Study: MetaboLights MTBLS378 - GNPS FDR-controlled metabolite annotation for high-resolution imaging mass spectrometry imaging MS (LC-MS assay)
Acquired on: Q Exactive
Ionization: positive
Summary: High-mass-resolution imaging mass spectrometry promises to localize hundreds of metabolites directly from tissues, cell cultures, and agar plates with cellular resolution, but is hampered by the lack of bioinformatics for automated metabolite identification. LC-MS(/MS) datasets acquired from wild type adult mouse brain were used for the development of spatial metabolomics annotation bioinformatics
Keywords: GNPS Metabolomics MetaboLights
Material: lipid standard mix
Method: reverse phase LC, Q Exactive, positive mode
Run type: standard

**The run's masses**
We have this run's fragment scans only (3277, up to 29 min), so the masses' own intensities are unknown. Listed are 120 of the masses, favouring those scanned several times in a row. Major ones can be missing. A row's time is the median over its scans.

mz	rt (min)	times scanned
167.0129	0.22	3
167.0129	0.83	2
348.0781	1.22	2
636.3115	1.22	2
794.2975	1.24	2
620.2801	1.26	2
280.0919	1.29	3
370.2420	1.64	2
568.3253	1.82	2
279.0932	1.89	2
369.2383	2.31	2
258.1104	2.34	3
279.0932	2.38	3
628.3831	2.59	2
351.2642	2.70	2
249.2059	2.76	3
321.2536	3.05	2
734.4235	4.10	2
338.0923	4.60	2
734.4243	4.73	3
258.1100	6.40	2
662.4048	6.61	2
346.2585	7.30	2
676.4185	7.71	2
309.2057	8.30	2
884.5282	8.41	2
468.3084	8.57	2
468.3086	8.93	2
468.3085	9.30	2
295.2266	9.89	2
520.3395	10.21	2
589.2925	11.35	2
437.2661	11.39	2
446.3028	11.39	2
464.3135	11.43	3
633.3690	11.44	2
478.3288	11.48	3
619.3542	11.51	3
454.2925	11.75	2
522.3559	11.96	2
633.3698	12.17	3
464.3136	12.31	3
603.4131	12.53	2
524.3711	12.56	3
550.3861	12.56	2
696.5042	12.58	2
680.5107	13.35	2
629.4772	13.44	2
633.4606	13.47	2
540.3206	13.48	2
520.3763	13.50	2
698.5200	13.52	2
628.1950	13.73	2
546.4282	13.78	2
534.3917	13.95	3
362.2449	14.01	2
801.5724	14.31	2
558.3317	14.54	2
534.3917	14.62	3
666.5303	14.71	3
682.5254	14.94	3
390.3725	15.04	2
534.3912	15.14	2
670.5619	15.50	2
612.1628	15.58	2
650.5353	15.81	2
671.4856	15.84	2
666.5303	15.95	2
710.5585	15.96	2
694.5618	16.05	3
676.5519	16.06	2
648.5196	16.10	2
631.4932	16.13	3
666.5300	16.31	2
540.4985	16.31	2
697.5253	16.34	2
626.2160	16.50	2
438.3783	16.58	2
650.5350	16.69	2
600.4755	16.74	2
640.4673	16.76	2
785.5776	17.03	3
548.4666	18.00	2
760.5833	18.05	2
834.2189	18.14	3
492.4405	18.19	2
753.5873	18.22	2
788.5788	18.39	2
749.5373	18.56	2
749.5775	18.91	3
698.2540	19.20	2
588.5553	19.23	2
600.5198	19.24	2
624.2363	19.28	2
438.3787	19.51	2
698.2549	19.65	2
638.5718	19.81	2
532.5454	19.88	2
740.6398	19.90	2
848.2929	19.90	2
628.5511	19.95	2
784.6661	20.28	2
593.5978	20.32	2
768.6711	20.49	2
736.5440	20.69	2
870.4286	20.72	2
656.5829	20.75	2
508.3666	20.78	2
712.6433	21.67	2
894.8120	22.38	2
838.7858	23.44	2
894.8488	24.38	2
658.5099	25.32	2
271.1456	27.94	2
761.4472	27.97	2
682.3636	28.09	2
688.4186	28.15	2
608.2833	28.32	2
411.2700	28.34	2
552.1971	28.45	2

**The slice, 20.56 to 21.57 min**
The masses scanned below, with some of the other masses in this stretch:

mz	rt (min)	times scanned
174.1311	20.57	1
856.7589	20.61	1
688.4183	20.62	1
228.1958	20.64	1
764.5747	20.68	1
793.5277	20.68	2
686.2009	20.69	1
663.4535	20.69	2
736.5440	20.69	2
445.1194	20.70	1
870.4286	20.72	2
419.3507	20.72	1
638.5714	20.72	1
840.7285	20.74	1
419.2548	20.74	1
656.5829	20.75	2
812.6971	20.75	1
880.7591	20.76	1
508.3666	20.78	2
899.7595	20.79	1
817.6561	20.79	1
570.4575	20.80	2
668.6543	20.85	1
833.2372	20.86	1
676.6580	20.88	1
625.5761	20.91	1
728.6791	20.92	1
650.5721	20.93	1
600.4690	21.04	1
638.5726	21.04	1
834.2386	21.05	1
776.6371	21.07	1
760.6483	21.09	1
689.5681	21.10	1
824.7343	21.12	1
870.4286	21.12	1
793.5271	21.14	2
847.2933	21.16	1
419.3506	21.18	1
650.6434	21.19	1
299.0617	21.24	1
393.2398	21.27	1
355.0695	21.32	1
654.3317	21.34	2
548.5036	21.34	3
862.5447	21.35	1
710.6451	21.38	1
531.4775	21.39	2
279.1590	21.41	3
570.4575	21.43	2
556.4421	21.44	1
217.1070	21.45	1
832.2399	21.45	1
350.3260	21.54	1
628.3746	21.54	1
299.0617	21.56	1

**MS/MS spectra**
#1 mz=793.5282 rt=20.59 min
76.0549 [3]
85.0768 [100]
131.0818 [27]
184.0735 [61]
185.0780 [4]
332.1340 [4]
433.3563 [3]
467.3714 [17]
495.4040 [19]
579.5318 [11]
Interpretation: Low-mass fragments fit 131.0818 C5H11N2O2+, 85.0768 C4H9N2+.

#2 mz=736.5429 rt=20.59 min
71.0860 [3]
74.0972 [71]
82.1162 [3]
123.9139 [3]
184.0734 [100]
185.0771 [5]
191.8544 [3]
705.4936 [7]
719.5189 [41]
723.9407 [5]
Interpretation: Formula candidates: C39H75N3NaO8+, score 0.13. Neutral losses: NH3 to 719.5189. Low-mass fragments fit 74.0972 C4H12N+.

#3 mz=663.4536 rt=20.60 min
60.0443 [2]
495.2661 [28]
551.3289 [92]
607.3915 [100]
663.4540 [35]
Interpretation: [M+H]+ of C42H63O4P, probably Tris(2,4-di-tert-butylphenyl)phosphate, CC(C)(C)c1ccc(OP(=O)(Oc2ccc(C(C)(C)C)cc2C(C)(C)C)Oc2ccc(C(C)(C)C)cc2C(C)(C)C)c(C(C)(C)C)c1. Estimated probability 0.78. Class: Organic phosphoric acids and derivatives.
Structure candidates for C42H63O4P [M+H]+, most likely first:
Tris(2,4-di-tert-butylphenyl)phosphate, CC(C)(C)c1ccc(OP(=O)(Oc2ccc(C(C)(C)C)cc2C(C)(C)C)Oc2ccc(C(C)(C)C)cc2C(C)(C)C)c(C(C)(C)C)c1, p=0.78
other, p=0.22
Assigned peaks:
495.2661 C30H40O4P+ (C12H24 lost)
551.3289 C34H48O4P+ (C8H16 lost)
607.3915 C38H56O4P+ (C4H8 lost)
663.4540 C42H64O4P+ precursor

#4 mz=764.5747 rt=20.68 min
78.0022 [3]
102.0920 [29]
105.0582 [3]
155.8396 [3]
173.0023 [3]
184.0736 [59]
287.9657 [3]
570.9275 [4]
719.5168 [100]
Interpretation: Neutral losses: C2H7N to 719.5168. Low-mass fragments fit 102.0920 C5H12NO+.

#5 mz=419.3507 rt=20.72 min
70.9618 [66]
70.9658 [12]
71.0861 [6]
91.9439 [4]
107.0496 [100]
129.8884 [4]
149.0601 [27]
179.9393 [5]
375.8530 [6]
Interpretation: Best ion formula, uncertain: C27H47O3+. A better scan would help confirm this. Estimated probability 0.78.
Structure candidates for C27H46O3 [M+H]+, most likely first:
octadecyl 3-(4-hydroxyphenyl)propanoate, CCCCCCCCCCCCCCCCCCOC(=O)CCc1ccc(O)cc1, p=0.18
3-(4-hydroxyphenyl)propyl octadecanoate, CCCCCCCCCCCCCCCCCC(=O)OCCCc1ccc(O)cc1, p=0.06
21-(4-hydroxyphenyl)henicosanoic acid, O=C(O)CCCCCCCCCCCCCCCCCCCCc1ccc(O)cc1, p=0.06
nonadecyl 2-(4-hydroxyphenyl)acetate, CCCCCCCCCCCCCCCCCCCOC(=O)Cc1ccc(O)cc1, p=0.03
other, p=0.67
Assigned peaks:
71.0861 C5H11+
107.0496 C7H7O+
149.0601 C9H9O2+

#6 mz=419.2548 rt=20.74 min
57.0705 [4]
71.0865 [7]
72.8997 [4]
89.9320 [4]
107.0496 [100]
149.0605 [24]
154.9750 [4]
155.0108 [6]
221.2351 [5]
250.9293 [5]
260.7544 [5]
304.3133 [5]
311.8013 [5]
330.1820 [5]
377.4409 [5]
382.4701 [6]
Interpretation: Formula candidates: C21H40O6P+, score 0.10; C23H35N2O5+, score 0.08. Low-mass fragments fit 107.0496 C7H7O+.

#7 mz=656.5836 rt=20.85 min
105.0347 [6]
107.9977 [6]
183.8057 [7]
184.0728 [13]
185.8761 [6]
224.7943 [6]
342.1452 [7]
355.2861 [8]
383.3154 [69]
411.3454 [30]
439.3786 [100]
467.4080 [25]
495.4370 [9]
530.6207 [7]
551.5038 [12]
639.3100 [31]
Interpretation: [M+NH4]+ of TG 36:0, C39H74O6 (rule-based lipid annotation).
Assigned peaks:
105.0347 C7H5O+
355.2861 C21H39O4+
383.3154 C23H43O4+
439.3786 C27H51O4+
551.5038 C35H67O4+ (C4H11NO2 lost)

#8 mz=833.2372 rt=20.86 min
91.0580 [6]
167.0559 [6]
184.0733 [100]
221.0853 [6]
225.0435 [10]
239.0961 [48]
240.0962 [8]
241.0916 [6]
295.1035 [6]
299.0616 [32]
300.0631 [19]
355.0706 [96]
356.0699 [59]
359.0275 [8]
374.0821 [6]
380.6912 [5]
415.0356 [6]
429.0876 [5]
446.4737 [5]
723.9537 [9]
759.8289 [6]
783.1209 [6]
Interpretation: Likely siloxane background ion. Estimated probability 0.95.

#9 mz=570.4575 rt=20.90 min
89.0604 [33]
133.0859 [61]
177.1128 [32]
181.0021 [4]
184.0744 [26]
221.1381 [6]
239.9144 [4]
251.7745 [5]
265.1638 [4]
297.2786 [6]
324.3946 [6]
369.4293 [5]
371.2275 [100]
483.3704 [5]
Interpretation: Likely formula C29H60O9 ([M+NH4]+, ion C29H64NO9+). Estimated probability 0.91.
Structure candidates for C29H60O9 [M+NH4]+, most likely first:
CCCCCCCCCCCC(C)OCCOCCOCCOCCOCCOCCOCCOCCO, p=0.23
CCCCCCCCCCCCCOCCOCCOCCOCCOCCOCCOCCOCCO, p=0.06
CCCCCCC(CCCCCC)OCCOCCOCCOCCOCCOCCOCCOCCO (in silico), p=0.03
other, p=0.68
Assigned peaks:
89.0604 C4H9O2+
133.0859 C6H13O3+
177.1128 C8H17O4+
221.1381 C10H21O5+
297.2786 C19H37O2+
371.2275 C16H35O9+ (C13H29N lost)

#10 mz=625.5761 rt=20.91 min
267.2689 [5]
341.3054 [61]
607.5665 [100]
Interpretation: Best ion formula, uncertain: C39H77O5+.
Assigned peaks:
267.2689 C18H35O+
341.3054 C21H41O3+
607.5665 C39H75O4+ (H2O lost)

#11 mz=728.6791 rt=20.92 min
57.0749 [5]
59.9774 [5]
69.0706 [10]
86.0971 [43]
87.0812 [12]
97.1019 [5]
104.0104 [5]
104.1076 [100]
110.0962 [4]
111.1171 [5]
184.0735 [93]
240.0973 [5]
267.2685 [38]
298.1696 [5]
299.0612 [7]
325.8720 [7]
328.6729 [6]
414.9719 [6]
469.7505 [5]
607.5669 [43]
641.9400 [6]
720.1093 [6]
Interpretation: Low-mass fragments fit 111.1171 C8H15+, 104.1076 C5H14NO+, 87.0812 C5H11O+, 86.0971 C5H12N+, 69.0706 C5H9+.

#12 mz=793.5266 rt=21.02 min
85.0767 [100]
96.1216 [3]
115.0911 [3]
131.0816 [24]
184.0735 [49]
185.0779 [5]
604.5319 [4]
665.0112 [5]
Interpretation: Low-mass fragments fit 131.0816 C5H11N2O2+, 85.0767 C4H9N2+.

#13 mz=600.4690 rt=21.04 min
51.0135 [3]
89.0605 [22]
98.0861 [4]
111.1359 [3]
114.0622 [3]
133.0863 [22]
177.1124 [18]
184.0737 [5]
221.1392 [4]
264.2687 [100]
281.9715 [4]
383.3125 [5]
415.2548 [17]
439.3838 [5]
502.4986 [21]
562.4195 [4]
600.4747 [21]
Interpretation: Best ion formula, uncertain: C30H66NO10+. Estimated probability 0.88. Class: Organooxygen compounds.
Assigned peaks:
89.0605 C4H9O2+
133.0863 C6H13O3+
177.1124 C8H17O4+
264.2687 C18H34N+
415.2548 C18H39O10+ (C12H27N lost)
600.4747 C30H66NO10+ precursor

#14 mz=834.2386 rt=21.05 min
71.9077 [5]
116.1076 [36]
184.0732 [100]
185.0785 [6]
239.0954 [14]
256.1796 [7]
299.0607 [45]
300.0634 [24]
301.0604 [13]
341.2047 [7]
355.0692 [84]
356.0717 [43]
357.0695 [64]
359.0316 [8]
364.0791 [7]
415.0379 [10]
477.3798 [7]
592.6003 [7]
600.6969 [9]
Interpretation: Likely siloxane background ion. Estimated probability 0.95.

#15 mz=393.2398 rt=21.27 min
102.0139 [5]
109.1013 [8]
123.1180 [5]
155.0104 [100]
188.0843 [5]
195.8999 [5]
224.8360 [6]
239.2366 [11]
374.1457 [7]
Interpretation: Best ion formula, uncertain: C19H38O6P+. Estimated probability 0.76.
Structure candidates for C19H37O6P [M+H]+, most likely first:
CPA(16:0/0:0), CCCCCCCCCCCCCCCC(=O)OCC1COP(=O)(O)O1, p=0.43
other, p=0.57
Assigned peaks:
109.1013 C8H13+
123.1180 C9H15+
155.0104 C3H8O5P+
239.2366 C16H31O+ (C3H7O5P lost)

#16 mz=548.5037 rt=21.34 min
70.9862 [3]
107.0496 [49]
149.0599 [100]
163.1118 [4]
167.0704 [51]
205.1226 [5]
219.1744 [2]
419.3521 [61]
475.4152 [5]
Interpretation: Irganox 1076, CCCCCCCCCCCCCCCCCCOC(=O)CCc1cc(C(C)(C)C)c(O)c(C(C)(C)C)c1 or a close isomer (C35H62O3, [M+NH4]+). Estimated probability 0.91. Class: Fatty Acyls.
Structure candidates for C35H62O3 [M+NH4]+, most likely first:
Irganox 1076, CCCCCCCCCCCCCCCCCCOC(=O)CCc1cc(C(C)(C)C)c(O)c(C(C)(C)C)c1, p=0.40
other, p=0.60
Assigned peaks:
107.0496 C7H7O+
149.0599 C9H9O2+
163.1118 C11H15O+
167.0704 C9H11O3+
205.1226 C13H17O2+
419.3521 C27H47O3+ (C8H19N lost)
475.4152 C31H55O3+ (C4H11N lost)

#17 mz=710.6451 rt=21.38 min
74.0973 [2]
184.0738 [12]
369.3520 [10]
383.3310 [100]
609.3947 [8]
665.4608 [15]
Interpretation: Formula candidates: C47H84NO3+, score 0.72. If C47H84NO3+: fragment formulas: 383.3310 C27H43O+, 369.3520 C27H45+.

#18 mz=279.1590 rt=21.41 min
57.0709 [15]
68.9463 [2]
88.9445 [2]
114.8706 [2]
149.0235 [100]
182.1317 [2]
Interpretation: Likely formula C16H22O4 ([M+H]+, ion C16H23O4+). Estimated probability 0.97.
Assigned peaks:
57.0709 C4H9+
149.0235 C8H5O3+ (C8H18O lost)

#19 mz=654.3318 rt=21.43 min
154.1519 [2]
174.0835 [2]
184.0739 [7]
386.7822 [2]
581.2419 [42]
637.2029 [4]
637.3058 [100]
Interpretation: [M+NH4]+ of C33H50O8P2; best candidate, uncertain: CC(C)(C)c1ccc(OP2(=O)OCC3(CO2)COP(=O)(Oc2ccc(C(C)(C)C)cc2C(C)(C)C)OC3)c(C(C)(C)C)c1. A better scan would help confirm this. Estimated probability 0.58.
Structure candidates for C33H50O8P2 [M+NH4]+, most likely first:
CC(C)(C)c1ccc(OP2(=O)OCC3(CO2)COP(=O)(Oc2ccc(C(C)(C)C)cc2C(C)(C)C)OC3)c(C(C)(C)C)c1, p=0.58
other, p=0.42
Assigned peaks:
637.3058 C33H51O8P2+ (NH3 lost)

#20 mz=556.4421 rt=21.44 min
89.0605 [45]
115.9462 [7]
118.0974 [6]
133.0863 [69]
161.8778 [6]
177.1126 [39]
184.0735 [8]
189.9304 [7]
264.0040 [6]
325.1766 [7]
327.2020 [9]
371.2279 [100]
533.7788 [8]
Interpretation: Likely Octaethylene glycol monododecyl ether, CCCCCCCCCCCCOCCOCCOCCOCCOCCOCCOCCOCCO or a close isomer (C28H58O9, [M+NH4]+). Estimated probability 0.73.
Assigned peaks:
89.0605 C4H9O2+
133.0863 C6H13O3+
177.1126 C8H17O4+
327.2020 C14H31O8+
371.2279 C16H35O9+ (C12H27N lost)

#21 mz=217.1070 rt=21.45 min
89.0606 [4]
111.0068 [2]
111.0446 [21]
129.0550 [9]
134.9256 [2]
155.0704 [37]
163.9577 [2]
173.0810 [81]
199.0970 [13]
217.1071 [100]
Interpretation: [M+H]+ of C10H16O5; best candidate, uncertain: Lactone G (AA-DEG), O=C1CCCCC(=O)OCCOCCO1. A better scan would help confirm this. Estimated probability 0.58.
Structure candidates for C10H16O5 [M+H]+, most likely first:
Lactone G (AA-DEG), O=C1CCCCC(=O)OCCOCCO1, p=0.58
other, p=0.42
Assigned peaks:
89.0606 C4H9O2+ (C6H8O3 lost)
111.0446 C6H7O2+ (C4H10O3 lost)
129.0550 C6H9O3+ (C4H8O2 lost)
155.0704 C8H11O3+ (C2H6O2 lost)
173.0810 C8H13O4+ (C2H4O lost)
199.0970 C10H15O4+ (H2O lost)
217.1071 C10H17O5+ precursor

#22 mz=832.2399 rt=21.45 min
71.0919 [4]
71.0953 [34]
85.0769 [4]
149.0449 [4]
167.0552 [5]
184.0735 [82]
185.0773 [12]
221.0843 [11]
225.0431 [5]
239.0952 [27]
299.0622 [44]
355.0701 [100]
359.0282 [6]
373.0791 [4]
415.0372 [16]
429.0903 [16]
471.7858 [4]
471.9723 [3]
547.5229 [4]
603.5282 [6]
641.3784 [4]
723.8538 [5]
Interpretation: Likely siloxane background ion. Estimated probability 0.95.

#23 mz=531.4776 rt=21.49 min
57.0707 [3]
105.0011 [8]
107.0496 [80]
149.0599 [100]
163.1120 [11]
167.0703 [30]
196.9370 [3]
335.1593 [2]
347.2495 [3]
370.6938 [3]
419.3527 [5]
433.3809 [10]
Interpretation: Likely Irganox 1076, CCCCCCCCCCCCCCCCCCOC(=O)CCc1cc(C(C)(C)C)c(O)c(C(C)(C)C)c1 or a close isomer (C35H62O3, [M+H]+). Estimated probability 0.75. Class: Fatty Acyls.
Assigned peaks:
107.0496 C7H7O+
149.0599 C9H9O2+
163.1120 C11H15O+
167.0703 C9H11O3+
419.3527 C27H47O3+ (C8H16 lost)

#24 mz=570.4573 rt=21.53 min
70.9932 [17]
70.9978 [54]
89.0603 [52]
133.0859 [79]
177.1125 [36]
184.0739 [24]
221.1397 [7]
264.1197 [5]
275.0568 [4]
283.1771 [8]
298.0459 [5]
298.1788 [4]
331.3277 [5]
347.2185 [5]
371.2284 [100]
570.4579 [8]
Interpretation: Likely formula C29H60O9 ([M+NH4]+, ion C29H64NO9+). Estimated probability 0.84.
Structure candidates for C29H60O9 [M+NH4]+, most likely first:
CCCCCCCCCCCC(C)OCCOCCOCCOCCOCCOCCOCCOCCO, p=0.32
CCCCCCCCCCCCCOCCOCCOCCOCCOCCOCCOCCOCCO, p=0.04
CCCCCCCCCCC(CC)OCCOCCOCCOCCOCCOCCOCCOCCO (in silico), p=0.03
other, p=0.61
Assigned peaks:
89.0603 C4H9O2+
133.0859 C6H13O3+
177.1125 C8H17O4+
221.1397 C10H21O5+
371.2284 C16H35O9+ (C13H29N lost)
570.4579 C29H64NO9+ precursor

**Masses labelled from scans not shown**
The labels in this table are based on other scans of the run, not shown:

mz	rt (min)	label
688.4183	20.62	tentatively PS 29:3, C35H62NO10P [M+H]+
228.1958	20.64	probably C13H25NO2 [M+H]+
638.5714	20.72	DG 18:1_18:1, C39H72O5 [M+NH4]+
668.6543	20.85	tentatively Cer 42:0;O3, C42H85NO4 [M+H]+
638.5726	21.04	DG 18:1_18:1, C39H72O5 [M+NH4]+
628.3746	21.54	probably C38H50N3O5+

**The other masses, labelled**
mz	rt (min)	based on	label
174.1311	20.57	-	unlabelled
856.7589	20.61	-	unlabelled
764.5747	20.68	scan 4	unlabelled
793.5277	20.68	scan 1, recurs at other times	unlabelled (perhaps background, or a peak's tail)
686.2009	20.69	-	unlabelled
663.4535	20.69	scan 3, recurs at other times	likely Tris(2,4-di-tert-butylphenyl)phosphate, C42H63O4P [M+H]+, usually a lab contaminant (perhaps background, or a peak's tail)
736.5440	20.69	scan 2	unlabelled
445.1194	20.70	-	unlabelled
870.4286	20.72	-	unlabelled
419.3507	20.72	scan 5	tentatively C27H47O3+
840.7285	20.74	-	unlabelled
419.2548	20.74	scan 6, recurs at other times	unlabelled (perhaps background, or a peak's tail)
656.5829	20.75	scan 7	TG 36:0, C39H74O6 [M+NH4]+
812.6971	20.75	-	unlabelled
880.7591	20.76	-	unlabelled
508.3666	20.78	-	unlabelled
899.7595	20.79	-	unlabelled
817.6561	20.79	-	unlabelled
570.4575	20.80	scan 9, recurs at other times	probably C29H60O9 [M+NH4]+ (perhaps background, or a peak's tail)
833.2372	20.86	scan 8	probably a siloxane background ion
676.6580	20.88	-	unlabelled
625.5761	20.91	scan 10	tentatively C39H77O5+
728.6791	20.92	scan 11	unlabelled
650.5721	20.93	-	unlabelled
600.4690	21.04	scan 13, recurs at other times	tentatively C30H66NO10+ (perhaps background, or a peak's tail)
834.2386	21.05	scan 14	probably a siloxane background ion
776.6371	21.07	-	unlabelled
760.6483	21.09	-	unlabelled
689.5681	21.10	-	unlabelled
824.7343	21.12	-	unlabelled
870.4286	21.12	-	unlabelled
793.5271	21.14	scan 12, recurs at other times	unlabelled (perhaps background, or a peak's tail)
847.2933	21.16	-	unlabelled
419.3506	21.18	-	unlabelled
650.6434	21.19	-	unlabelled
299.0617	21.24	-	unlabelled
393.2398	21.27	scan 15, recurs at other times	tentatively C19H38O6P+ (perhaps background, or a peak's tail)
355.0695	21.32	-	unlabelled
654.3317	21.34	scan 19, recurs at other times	tentatively CC(C)(C)c1ccc(OP2(=O)OCC3(CO2)COP(=O)(Oc2ccc(C(C)(C)C)cc2C(C)(C)C)OC3)c(C(C)(C)C)c1, C33H50O8P2 [M+NH4]+, usually a lab contaminant (perhaps background, or a peak's tail)
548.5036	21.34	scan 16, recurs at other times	Irganox 1076 or an isomer, C35H62O3 [M+NH4]+, usually a lab contaminant (perhaps background, or a peak's tail)
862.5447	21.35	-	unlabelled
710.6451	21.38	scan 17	unlabelled
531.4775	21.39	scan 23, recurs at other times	likely Irganox 1076 or an isomer, C35H62O3 [M+H]+, usually a lab contaminant (perhaps background, or a peak's tail)
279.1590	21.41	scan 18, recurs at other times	probably C16H22O4 [M+H]+ (perhaps background, or a peak's tail)
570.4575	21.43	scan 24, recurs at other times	probably C29H60O9 [M+NH4]+ (perhaps background, or a peak's tail)
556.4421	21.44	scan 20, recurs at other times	likely Octaethylene glycol monododecyl ether or an isomer, C28H58O9 [M+NH4]+, usually a lab contaminant (perhaps background, or a peak's tail)
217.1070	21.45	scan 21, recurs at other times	tentatively Lactone G (AA-DEG), C10H16O5 [M+H]+, usually a lab contaminant (perhaps background, or a peak's tail)
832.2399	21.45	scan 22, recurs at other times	probably a siloxane background ion (perhaps background, or a peak's tail)
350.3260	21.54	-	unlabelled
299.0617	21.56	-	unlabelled